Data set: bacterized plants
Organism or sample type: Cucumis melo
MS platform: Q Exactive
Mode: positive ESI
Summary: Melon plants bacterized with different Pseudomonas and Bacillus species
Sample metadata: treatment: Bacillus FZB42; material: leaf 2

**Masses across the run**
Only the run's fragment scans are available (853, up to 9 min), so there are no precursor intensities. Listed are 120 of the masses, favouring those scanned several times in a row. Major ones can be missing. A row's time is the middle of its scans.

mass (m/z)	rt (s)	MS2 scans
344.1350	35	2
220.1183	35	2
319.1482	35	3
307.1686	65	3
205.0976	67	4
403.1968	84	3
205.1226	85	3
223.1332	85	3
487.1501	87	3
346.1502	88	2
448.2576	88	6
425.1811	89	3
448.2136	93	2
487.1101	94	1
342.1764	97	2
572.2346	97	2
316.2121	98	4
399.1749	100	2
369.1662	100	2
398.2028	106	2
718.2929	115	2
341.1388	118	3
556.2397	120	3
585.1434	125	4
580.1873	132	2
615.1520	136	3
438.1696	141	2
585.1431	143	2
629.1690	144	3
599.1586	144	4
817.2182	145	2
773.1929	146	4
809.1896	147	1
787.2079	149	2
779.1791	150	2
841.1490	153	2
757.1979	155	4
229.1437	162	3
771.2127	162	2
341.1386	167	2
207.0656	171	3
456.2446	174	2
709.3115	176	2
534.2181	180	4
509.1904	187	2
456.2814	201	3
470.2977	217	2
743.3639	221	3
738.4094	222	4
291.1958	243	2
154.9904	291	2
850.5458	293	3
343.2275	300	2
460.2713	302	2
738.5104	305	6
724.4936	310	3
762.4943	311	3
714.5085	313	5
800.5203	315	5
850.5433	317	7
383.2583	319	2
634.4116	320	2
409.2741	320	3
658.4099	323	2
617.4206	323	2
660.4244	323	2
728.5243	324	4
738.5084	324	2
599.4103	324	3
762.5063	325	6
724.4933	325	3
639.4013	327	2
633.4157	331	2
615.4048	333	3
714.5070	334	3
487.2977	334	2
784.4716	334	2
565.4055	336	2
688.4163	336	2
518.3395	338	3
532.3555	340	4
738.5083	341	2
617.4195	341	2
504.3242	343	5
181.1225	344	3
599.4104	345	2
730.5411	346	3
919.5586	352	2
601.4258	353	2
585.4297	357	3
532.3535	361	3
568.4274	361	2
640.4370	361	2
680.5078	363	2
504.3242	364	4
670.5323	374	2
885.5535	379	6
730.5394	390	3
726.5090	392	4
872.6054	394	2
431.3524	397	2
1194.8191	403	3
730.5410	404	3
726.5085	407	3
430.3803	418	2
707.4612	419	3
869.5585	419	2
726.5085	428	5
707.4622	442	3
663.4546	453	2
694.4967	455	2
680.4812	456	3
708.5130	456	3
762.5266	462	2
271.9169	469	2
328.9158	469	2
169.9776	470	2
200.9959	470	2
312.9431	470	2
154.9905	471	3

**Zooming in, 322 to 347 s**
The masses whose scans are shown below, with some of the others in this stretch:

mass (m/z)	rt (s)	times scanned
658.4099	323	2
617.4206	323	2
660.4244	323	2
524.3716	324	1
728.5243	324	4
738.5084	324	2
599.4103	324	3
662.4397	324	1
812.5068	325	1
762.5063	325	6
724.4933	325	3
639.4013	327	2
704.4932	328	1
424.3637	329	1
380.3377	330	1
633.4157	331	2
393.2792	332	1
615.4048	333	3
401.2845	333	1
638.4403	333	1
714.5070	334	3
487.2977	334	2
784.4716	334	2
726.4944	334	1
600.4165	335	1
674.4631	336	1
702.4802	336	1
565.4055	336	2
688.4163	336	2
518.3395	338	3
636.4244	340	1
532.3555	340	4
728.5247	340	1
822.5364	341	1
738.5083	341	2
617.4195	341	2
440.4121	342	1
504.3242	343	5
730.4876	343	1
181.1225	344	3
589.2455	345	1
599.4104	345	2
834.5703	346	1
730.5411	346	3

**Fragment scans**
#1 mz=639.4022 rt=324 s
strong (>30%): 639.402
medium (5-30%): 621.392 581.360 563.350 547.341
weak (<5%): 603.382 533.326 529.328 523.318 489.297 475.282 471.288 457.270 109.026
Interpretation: C40H56NaO5+; most likely C40H56O5 as [M+Na]+. No structure assigned. Another ion of the same compound would help confirm this.
Peaks:
- 639.402 = C40H56NaO5+ precursor
- 621.392 = C40H54NaO4+
- 581.360 = C37H50NaO4+
- 533.326 = C34H45O5+
- 529.328 = C33H46NaO4+
- 523.318 = C34H44NaO3+
- 489.297 = C30H42NaO4+
- 475.282 = C29H40NaO4+
- 457.270 = C29H38NaO3+
- 109.026 = C4H6NaO2+

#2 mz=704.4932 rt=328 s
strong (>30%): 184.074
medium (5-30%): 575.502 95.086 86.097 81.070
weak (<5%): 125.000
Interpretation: By mass alone: 95.086 C7H11+, 86.097 C5H12N+, 81.070 C6H9+.

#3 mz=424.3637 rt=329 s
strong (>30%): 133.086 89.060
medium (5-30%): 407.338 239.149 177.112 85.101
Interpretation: Likely Laureth-5, CCCCCCCCCCCCOCCOCCOCCOCCOCCO or a close isomer (C22H46O6, [M+NH4]+). Likely class: Organooxygen compounds.
Peaks:
- 407.338 = C22H47O6+
- 239.149 = C10H23O6+
- 85.101 = C6H13+

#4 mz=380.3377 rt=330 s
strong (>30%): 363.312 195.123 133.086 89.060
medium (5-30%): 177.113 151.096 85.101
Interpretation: Likely 3,6,9,12-Tetraoxatetracosan-1-ol, CCCCCCCCCCCCOCCOCCOCCOCCO or a close isomer (C20H42O5, [M+NH4]+). Likely class: Organooxygen compounds.
Peaks:
- 363.312 = C20H43O5+
- 195.123 = C8H19O5+
- 151.096 = C6H15O4+
- 85.101 = C6H13+

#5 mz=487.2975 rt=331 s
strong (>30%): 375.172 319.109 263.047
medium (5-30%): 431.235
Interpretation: Tentatively CC(C)(C)c1cc2c(c(C(C)(C)C)c1)OP(=O)(O)Oc1c(cc(C(C)(C)C)cc1C(C)(C)C)C2 (C29H43O4P, [M+H]+). Likely class: Organic phosphoric acids and derivatives.
Peaks:
- 431.235 = C25H36O4P+
- 375.172 = C21H28O4P+
- 319.109 = C17H20O4P+
- 263.047 = C13H12O4P+
Chance of each structure for C29H43O4P [M+H]+:
- CC(C)(C)c1cc2c(c(C(C)(C)C)c1)OP(=O)(O)Oc1c(cc(C(C)(C)C)cc1C(C)(C)C)C2: 0.54
- CC(C)(C)c1ccc2c(C(C)(C)C)c1Cc1c(C(C)(C)C)ccc(c1C(C)(C)C)OP(=O)(O)O2: 0.04
- COP1(=O)Oc2c(cc(C(C)(C)C)cc2C(C)(C)C)-c2cc(C(C)(C)C)cc(C(C)(C)C)c2O1: 0.04
- CC(C)(C)c1cc2c(c(C(C)(C)C)c1)Cc1c(cc(C(C)(C)C)cc1C(C)(C)C)OP(=O)(O)O2: 0.04
- none of these: 0.34

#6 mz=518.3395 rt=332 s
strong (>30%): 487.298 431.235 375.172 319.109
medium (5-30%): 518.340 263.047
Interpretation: Precursor loses CH5N to 487.298. Ranked ion formulas (unconfirmed): C30H49NO4P+, score 0.41.

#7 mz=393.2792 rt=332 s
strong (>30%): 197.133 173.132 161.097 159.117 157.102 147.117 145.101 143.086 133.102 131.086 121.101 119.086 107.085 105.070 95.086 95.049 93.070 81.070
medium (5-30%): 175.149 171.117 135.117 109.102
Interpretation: C27H37O2+; most likely C27H36O2 as [M+H]+. No structure assigned. Likely class: Prenol lipids.
Peaks:
- 197.133 = C15H17+
- 175.149 = C13H19+
- 173.132 = C13H17+
- 171.117 = C13H15+
- 161.097 = C11H13O+
- 159.117 = C12H15+
- 157.102 = C12H13+
- 147.117 = C11H15+
- 145.101 = C11H13+
- 143.086 = C11H11+
- 135.117 = C10H15+
- 133.102 = C10H13+
- 131.086 = C10H11+
- 121.101 = C9H13+
- 119.086 = C9H11+
- 109.102 = C8H13+
- 107.085 = C8H11+
- 105.070 = C8H9+
- 95.086 = C7H11+
- 95.049 = C6H7O+
- 93.070 = C7H9+
- 81.070 = C6H9+
Chance of each structure for C27H36O2 [M+H]+:
- 3-hydroxy-10'-apo-alpha-carotenal, CC(C=CC=O)=CC=CC=C(C)C=CC=C(C)C=CC1C(C)=CC(O)CC1(C)C: 0.37
- none of these: 0.63

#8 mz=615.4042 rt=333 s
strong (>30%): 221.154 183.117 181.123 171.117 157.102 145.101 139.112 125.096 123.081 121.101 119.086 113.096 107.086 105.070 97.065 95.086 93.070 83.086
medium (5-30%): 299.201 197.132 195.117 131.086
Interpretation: The ion is C40H55O5+. Another ion of the same compound would help confirm this.
Peaks:
- 299.201 = C20H27O2+
- 221.154 = C14H21O2+
- 197.132 = C15H17+
- 195.117 = C15H15+
- 183.117 = C14H15+
- 181.123 = C11H17O2+
- 171.117 = C13H15+
- 157.102 = C12H13+
- 145.101 = C11H13+
- 139.112 = C9H15O+
- 131.086 = C10H11+
- 125.096 = C8H13O+
- 123.081 = C8H11O+
- 121.101 = C9H13+
- 119.086 = C9H11+
- 113.096 = C7H13O+
- 107.086 = C8H11+
- 105.070 = C8H9+
- 97.065 = C6H9O+
- 95.086 = C7H11+
- 93.070 = C7H9+
- 83.086 = C6H11+

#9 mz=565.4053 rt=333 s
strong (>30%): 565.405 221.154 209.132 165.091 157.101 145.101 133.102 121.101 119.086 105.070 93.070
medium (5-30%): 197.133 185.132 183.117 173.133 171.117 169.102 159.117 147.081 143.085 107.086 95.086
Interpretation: The ion is C40H53O2+. Likely class: Prenol lipids.
Peaks:
- 565.405 = C40H53O2+ precursor
- 221.154 = C14H21O2+
- 209.132 = C16H17+
- 197.133 = C15H17+
- 185.132 = C14H17+
- 183.117 = C14H15+
- 173.133 = C13H17+
- 171.117 = C13H15+
- 169.102 = C13H13+
- 165.091 = C10H13O2+
- 159.117 = C12H15+
- 157.101 = C12H13+
- 147.081 = C10H11O+
- 145.101 = C11H13+
- 143.085 = C11H11+
- 133.102 = C10H13+
- 121.101 = C9H13+
- 119.086 = C9H11+
- 107.086 = C8H11+
- 105.070 = C8H9+
- 95.086 = C7H11+
- 93.070 = C7H9+
Chance of each structure for C40H52O2 [M+H]+:
- Alloxanthin, CC(C#CC1=C(C)CC(O)CC1(C)C)=CC=CC(C)=CC=CC=C(C)C=CC=C(C)C#CC1=C(C)CC(O)CC1(C)C: 0.07
- CC(C#CC1=C(C)C=CCC1(C)C)=CC=CC(C)=CC=CC=C(C)C=CC=C(C)C=CC12OC(CC1(C)C)CC2(C)O (in silico): 0.03
- none of these: 0.90

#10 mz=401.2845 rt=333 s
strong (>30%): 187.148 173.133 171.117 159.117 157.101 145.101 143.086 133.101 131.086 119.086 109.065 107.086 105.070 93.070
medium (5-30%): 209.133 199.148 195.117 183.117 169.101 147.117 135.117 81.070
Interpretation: Ranked ion formulas (unconfirmed): C29H37O+, score 0.88. Assuming C29H37O+: fragment formulas: 209.133 C16H17+, 199.148 C15H19+, 195.117 C15H15+, 187.148 C14H19+, 183.117 C14H15+, 173.133 C13H17+, 171.117 C13H15+, 169.101 C13H13+, 159.117 C12H15+, 157.101 C12H13+, 147.117 C11H15+, 145.101 C11H13+, 143.086 C11H11+, 135.117 C10H15+, 133.101 C10H13+, 131.086 C10H11+, 119.086 C9H11+, 109.065 C7H9O+, 107.086 C8H11+, 105.070 C8H9+, 93.070 C7H9+, 81.070 C6H9+.

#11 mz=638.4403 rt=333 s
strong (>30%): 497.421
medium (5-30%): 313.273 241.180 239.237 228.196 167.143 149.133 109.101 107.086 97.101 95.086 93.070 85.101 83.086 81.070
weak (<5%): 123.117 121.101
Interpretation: The ion is C32H65NO9P+. Likely class: Glycerophospholipids.
Peaks:
- 497.421 = C30H57O5+
- 313.273 = C19H37O3+
- 241.180 = C14H25O3+
- 239.237 = C16H31O+
- 228.196 = C13H26NO2+
- 167.143 = C11H19O+
- 149.133 = C11H17+
- 123.117 = C9H15+
- 121.101 = C9H13+
- 109.101 = C8H13+
- 107.086 = C8H11+
- 97.101 = C7H13+
- 95.086 = C7H11+
- 93.070 = C7H9+
- 85.101 = C6H13+
- 83.086 = C6H11+
- 81.070 = C6H9+

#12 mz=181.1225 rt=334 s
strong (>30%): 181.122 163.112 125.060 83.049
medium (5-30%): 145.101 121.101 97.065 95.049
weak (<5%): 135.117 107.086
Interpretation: The ion is C11H17O2+.
Peaks:
- 181.122 = C11H17O2+ precursor
- 163.112 = C11H15O+
- 145.101 = C11H13+
- 135.117 = C10H15+
- 125.060 = C7H9O2+
- 121.101 = C9H13+
- 107.086 = C8H11+
- 97.065 = C6H9O+
- 95.049 = C6H7O+
- 83.049 = C5H7O+

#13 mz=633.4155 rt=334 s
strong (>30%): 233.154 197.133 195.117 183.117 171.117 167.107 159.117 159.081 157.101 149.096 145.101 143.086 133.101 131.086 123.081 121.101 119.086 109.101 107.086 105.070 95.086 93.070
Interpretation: Best ion formula, uncertain: C40H57O6+.
Peaks:
- 233.154 = C15H21O2+
- 197.133 = C15H17+
- 195.117 = C15H15+
- 183.117 = C14H15+
- 171.117 = C13H15+
- 167.107 = C10H15O2+
- 159.117 = C12H15+
- 159.081 = C11H11O+
- 157.101 = C12H13+
- 149.096 = C10H13O+
- 145.101 = C11H13+
- 143.086 = C11H11+
- 133.101 = C10H13+
- 131.086 = C10H11+
- 123.081 = C8H11O+
- 121.101 = C9H13+
- 119.086 = C9H11+
- 109.101 = C8H13+
- 107.086 = C8H11+
- 105.070 = C8H9+
- 95.086 = C7H11+
- 93.070 = C7H9+

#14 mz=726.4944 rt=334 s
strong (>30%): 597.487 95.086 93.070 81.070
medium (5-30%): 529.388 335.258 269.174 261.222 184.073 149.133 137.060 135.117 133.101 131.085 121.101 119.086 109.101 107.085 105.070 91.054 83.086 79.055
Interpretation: Ranked ion formulas (unconfirmed): C43H68NO8+, score 0.63. Assuming C43H68NO8+: fragment formulas: 597.487 C39H65O4+, 529.388 C33H53O5+, 335.258 C21H35O3+, 269.174 C15H25O4+, 261.222 C18H29O+, 149.133 C11H17+, 137.060 C8H9O2+, 135.117 C10H15+, 133.101 C10H13+, 131.085 C10H11+, 121.101 C9H13+, 119.086 C9H11+, 109.101 C8H13+, 107.085 C8H11+, 105.070 C8H9+, 95.086 C7H11+, 93.070 C7H9+, 91.054 C7H7+, 83.086 C6H11+, 81.070 C6H9+, 79.055 C6H7+.

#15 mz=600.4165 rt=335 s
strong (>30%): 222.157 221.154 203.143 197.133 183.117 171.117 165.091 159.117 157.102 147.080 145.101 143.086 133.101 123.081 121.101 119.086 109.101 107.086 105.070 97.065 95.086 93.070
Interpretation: By mass alone: 171.117 C13H15+, 159.117 C12H15+, 157.102 C12H13+, 145.101 C11H13+, 143.086 C11H11+, 133.101 C10H13+, 123.081 C8H11O+, 121.101 C9H13+, 119.086 C9H11+, 109.101 C8H13+, 107.086 C8H11+, 105.070 C8H9+, 97.065 C6H9O+, 95.086 C7H11+, 93.070 C7H9+.

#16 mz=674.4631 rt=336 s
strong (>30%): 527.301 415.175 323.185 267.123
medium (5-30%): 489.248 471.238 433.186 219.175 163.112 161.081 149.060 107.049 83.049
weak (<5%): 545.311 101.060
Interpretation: Likely CC(C)(C)c1cc(CCC(=O)OCC(CO)(CO)COC(=O)CCc2cc(C(C)(C)C)c(O)c(C(C)(C)C)c2)cc(C(C)(C)C)c1O (C39H60O8, [M+NH4]+). Likely class: Benzene and substituted derivatives.
Peaks:
- 545.311 = C31H45O8+
- 489.248 = C27H37O8+
- 433.186 = C23H29O8+
- 323.185 = C18H27O5+
- 267.123 = C14H19O5+
- 219.175 = C15H23O+
- 163.112 = C11H15O+
- 161.081 = C7H13O4+
- 149.060 = C9H9O2+
- 107.049 = C7H7O+ hydroxybenzyl
- 101.060 = C5H9O2+
- 83.049 = C5H7O+
Chance of each structure for C39H60O8 [M+NH4]+:
- CC(C)(C)c1cc(CCC(=O)OCC(CO)(CO)COC(=O)CCc2cc(C(C)(C)C)c(O)c(C(C)(C)C)c2)cc(C(C)(C)C)c1O: 0.77
- none of these: 0.23

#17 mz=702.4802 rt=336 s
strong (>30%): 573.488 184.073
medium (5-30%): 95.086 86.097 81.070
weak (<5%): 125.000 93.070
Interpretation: By mass alone: 95.086 C7H11+, 86.097 C5H12N+, 81.070 C6H9+.

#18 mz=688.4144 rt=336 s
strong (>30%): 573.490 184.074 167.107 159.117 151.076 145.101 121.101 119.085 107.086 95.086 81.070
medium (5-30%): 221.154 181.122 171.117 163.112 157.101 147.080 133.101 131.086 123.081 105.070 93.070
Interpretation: By mass alone: 171.117 C13H15+, 163.112 C11H15O+, 159.117 C12H15+, 157.101 C12H13+, 151.076 C9H11O2+, 145.101 C11H13+, 133.101 C10H13+, 131.086 C10H11+, 123.081 C8H11O+, 121.101 C9H13+, 119.085 C9H11+, 107.086 C8H11+, 105.070 C8H9+, 95.086 C7H11+, 93.070 C7H9+, 81.070 C6H9+.

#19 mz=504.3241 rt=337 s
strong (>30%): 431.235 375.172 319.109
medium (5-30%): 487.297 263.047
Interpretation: Tentatively CC(C)(C)c1cc2c(c(C(C)(C)C)c1)OP(=O)(O)Oc1c(cc(C(C)(C)C)cc1C(C)(C)C)C2 (C29H43O4P, [M+NH4]+).
Peaks:
- 487.297 = C29H44O4P+
- 431.235 = C25H36O4P+
- 375.172 = C21H28O4P+
- 319.109 = C17H20O4P+
- 263.047 = C13H12O4P+
Chance of each structure for C29H43O4P [M+NH4]+:
- CC(C)(C)c1cc2c(c(C(C)(C)C)c1)OP(=O)(O)Oc1c(cc(C(C)(C)C)cc1C(C)(C)C)C2: 0.63
- none of these: 0.37

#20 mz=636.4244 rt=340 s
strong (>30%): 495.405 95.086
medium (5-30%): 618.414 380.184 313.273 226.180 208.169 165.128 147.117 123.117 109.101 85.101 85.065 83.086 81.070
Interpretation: Tentatively the lipid PE 27:1;O (C32H62NO9P, [M+H]+).
Peaks:
- 618.414 = C32H61NO8P+
- 495.405 = C30H55O5+
- 380.184 = C16H31NO7P+
- 313.273 = C19H37O3+
- 226.180 = C13H24NO2+
- 208.169 = C13H22NO+
- 165.128 = C11H17O+
- 147.117 = C11H15+
- 123.117 = C9H15+
- 109.101 = C8H13+
- 95.086 = C7H11+
- 85.101 = C6H13+
- 85.065 = C5H9O+
- 83.086 = C6H11+
- 81.070 = C6H9+

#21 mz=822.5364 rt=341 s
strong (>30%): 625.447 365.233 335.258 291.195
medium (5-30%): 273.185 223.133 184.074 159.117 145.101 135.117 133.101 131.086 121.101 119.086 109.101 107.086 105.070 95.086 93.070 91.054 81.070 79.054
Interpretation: C45H76NO12+; most likely C45H72O12 as [M+NH4]+. No structure assigned.
Peaks:
- 625.447 = C39H61O6+
- 365.233 = C21H33O5+
- 335.258 = C21H35O3+
- 291.195 = C18H27O3+
- 273.185 = C18H25O2+
- 223.133 = C13H19O3+
- 159.117 = C12H15+
- 145.101 = C11H13+
- 135.117 = C10H15+
- 133.101 = C10H13+
- 131.086 = C10H11+
- 121.101 = C9H13+
- 119.086 = C9H11+
- 109.101 = C8H13+
- 107.086 = C8H11+
- 105.070 = C8H9+
- 95.086 = C7H11+
- 93.070 = C7H9+
- 91.054 = C7H7+
- 81.070 = C6H9+
- 79.054 = C6H7+

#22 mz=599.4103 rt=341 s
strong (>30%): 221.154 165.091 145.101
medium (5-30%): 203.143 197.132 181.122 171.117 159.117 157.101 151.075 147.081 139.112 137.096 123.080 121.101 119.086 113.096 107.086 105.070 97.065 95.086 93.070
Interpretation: Best ion formula, uncertain: C40H55O4+.
Peaks:
- 221.154 = C14H21O2+
- 203.143 = C14H19O+
- 197.132 = C15H17+
- 181.122 = C11H17O2+
- 171.117 = C13H15+
- 165.091 = C10H13O2+
- 159.117 = C12H15+
- 157.101 = C12H13+
- 151.075 = C9H11O2+
- 147.081 = C10H11O+
- 145.101 = C11H13+
- 139.112 = C9H15O+
- 137.096 = C9H13O+
- 123.080 = C8H11O+
- 121.101 = C9H13+
- 119.086 = C9H11+
- 113.096 = C7H13O+
- 107.086 = C8H11+
- 105.070 = C8H9+
- 97.065 = C6H9O+
- 95.086 = C7H11+
- 93.070 = C7H9+

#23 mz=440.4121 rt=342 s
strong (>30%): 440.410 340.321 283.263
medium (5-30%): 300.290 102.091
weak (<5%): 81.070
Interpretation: C27H54NO3+; most likely C27H53NO3 as [M+H]+. No structure assigned. Likely class: Fatty Acyls.
Peaks:
- 440.410 = C27H54NO3+ precursor
- 340.321 = C21H42NO2+
- 300.290 = C18H38NO2+
- 283.263 = C18H35O2+
- 102.091 = C5H12NO+
- 81.070 = C6H9+
Chance of each structure for C27H53NO3 [M+H]+:
- CCCCCCCCCCCCCCCC(=O)OCCN1C(C)(C)CC(O)CC1(C)C (in silico): 0.20
- none of these: 0.80

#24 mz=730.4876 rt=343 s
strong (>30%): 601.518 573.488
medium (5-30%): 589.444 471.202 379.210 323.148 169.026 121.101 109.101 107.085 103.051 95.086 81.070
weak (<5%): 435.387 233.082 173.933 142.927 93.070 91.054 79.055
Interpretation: C42H68NO9+; most likely C42H64O9 as [M+NH4]+. No structure assigned. This scan alone may not settle the call.
Peaks:
- 573.488 = C37H65O4+
- 379.210 = C21H31O6+
- 323.148 = C17H23O6+
- 121.101 = C9H13+
- 109.101 = C8H13+
- 107.085 = C8H11+
- 95.086 = C7H11+
- 93.070 = C7H9+
- 91.054 = C7H7+
- 81.070 = C6H9+
- 79.055 = C6H7+
Chance of each structure for C42H64O9 [M+NH4]+:
- CCC(=O)OCC(CO)(COC(=O)CCc1cc(C(C)(C)C)c(O)c(C(C)(C)C)c1)COC(=O)CCc1cc(C(C)(C)C)c(O)c(C(C)(C)C)c1 (in silico): 0.09
- CC(C)(C)c1cc(CCC(=O)OCC(CO)(COCC2CO2)COC(=O)CCc2cc(C(C)(C)C)c(O)c(C(C)(C)C)c2)cc(C(C)(C)C)c1O (in silico): 0.07
- none of these: 0.84

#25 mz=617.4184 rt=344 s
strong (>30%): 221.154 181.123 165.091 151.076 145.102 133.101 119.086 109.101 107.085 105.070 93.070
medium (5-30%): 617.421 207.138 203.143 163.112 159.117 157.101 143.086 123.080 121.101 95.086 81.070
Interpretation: The ion is C40H57O5+. Another ion of the same compound would help confirm this.
Peaks:
- 617.421 = C40H57O5+ precursor
- 221.154 = C14H21O2+
- 207.138 = C13H19O2+
- 203.143 = C14H19O+
- 181.123 = C11H17O2+
- 165.091 = C10H13O2+
- 163.112 = C11H15O+
- 159.117 = C12H15+
- 157.101 = C12H13+
- 151.076 = C9H11O2+
- 145.102 = C11H13+
- 143.086 = C11H11+
- 133.101 = C10H13+
- 123.080 = C8H11O+
- 121.101 = C9H13+
- 119.086 = C9H11+
- 109.101 = C8H13+
- 107.085 = C8H11+
- 105.070 = C8H9+
- 95.086 = C7H11+
- 93.070 = C7H9+
- 81.070 = C6H9+

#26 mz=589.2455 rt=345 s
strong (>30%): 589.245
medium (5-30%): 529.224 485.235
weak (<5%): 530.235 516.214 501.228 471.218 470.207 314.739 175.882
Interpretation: Best ion formula, uncertain: C35H33N4O5+.
Peaks:
- 589.245 = C35H33N4O5+ precursor
- 529.224 = C33H29N4O3+
- 501.228 = C32H29N4O2+
- 470.207 = C28H28N3O4+
Chance of each structure for C35H32N4O5 [M+H]+:
- C=CC1=C(C)c2cc3[nH]c(c(C=CC(=O)O)c3C)c3c4nc(cc5[nH]c(cc1n2)c(C)c5CC)C(C)=C4C(=O)C3C(=O)OC: 0.27
- none of these: 0.73

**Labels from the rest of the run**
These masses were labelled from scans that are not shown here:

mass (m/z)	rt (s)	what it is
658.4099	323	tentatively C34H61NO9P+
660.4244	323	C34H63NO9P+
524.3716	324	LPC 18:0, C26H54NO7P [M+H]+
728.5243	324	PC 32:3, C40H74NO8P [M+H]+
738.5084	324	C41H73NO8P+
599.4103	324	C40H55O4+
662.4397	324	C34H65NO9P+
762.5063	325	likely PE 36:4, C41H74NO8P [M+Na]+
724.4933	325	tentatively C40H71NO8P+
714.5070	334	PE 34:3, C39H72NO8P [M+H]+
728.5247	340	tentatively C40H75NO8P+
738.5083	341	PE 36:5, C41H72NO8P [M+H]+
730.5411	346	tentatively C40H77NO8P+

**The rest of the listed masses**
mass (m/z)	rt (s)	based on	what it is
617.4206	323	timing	probably [M+H]+ of the molecule that gives 639.4013 (C40H56O5)
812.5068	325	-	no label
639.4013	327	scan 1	probably C40H56O5 [M+Na]+
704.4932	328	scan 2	no label
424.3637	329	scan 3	likely Laureth-5 or an isomer, C22H46O6 [M+NH4]+, usually a lab contaminant
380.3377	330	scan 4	likely 3,6,9,12-Tetraoxatetracosan-1-ol or an isomer, C20H42O5 [M+NH4]+, usually a lab contaminant
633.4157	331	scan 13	tentatively C40H57O6+
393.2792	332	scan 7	probably C27H36O2 [M+H]+
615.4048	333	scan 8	probably C40H55O5+
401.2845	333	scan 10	no label
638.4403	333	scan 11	C32H65NO9P+
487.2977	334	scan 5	tentatively CC(C)(C)c1cc2c(c(C(C)(C)C)c1)OP(=O)(O)Oc1c(cc(C(C)(C)C)cc1C(C)(C)C)C2, C29H43O4P [M+H]+, usually a lab contaminant
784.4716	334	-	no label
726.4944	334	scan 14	no label
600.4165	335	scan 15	no label
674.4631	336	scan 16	likely CC(C)(C)c1cc(CCC(=O)OCC(CO)(CO)COC(=O)CCc2cc(C(C)(C)C)c(O)c(C(C)(C)C)c2)cc(C(C)(C)C)c1O, C39H60O8 [M+NH4]+, usually a lab contaminant
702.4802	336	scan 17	no label
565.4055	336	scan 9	C40H53O2+
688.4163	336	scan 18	no label
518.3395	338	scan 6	no label
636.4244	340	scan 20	tentatively PE 27:1;O, C32H62NO9P [M+H]+
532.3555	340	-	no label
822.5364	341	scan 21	probably C45H72O12 [M+NH4]+
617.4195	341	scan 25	probably C40H57O5+
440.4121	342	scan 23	probably C27H53NO3 [M+H]+
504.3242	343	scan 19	tentatively CC(C)(C)c1cc2c(c(C(C)(C)C)c1)OP(=O)(O)Oc1c(cc(C(C)(C)C)cc1C(C)(C)C)C2, C29H43O4P [M+NH4]+, usually a lab contaminant
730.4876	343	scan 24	probably C42H64O9 [M+NH4]+
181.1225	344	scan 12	C11H17O2+
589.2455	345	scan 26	tentatively C35H33N4O5+
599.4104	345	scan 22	tentatively C40H55O4+
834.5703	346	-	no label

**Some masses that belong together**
- At 327 s, 2 masses probably come from one molecule, C40H56O5: 639.4013 [M+Na]+ and 617.4206 [M+H]+.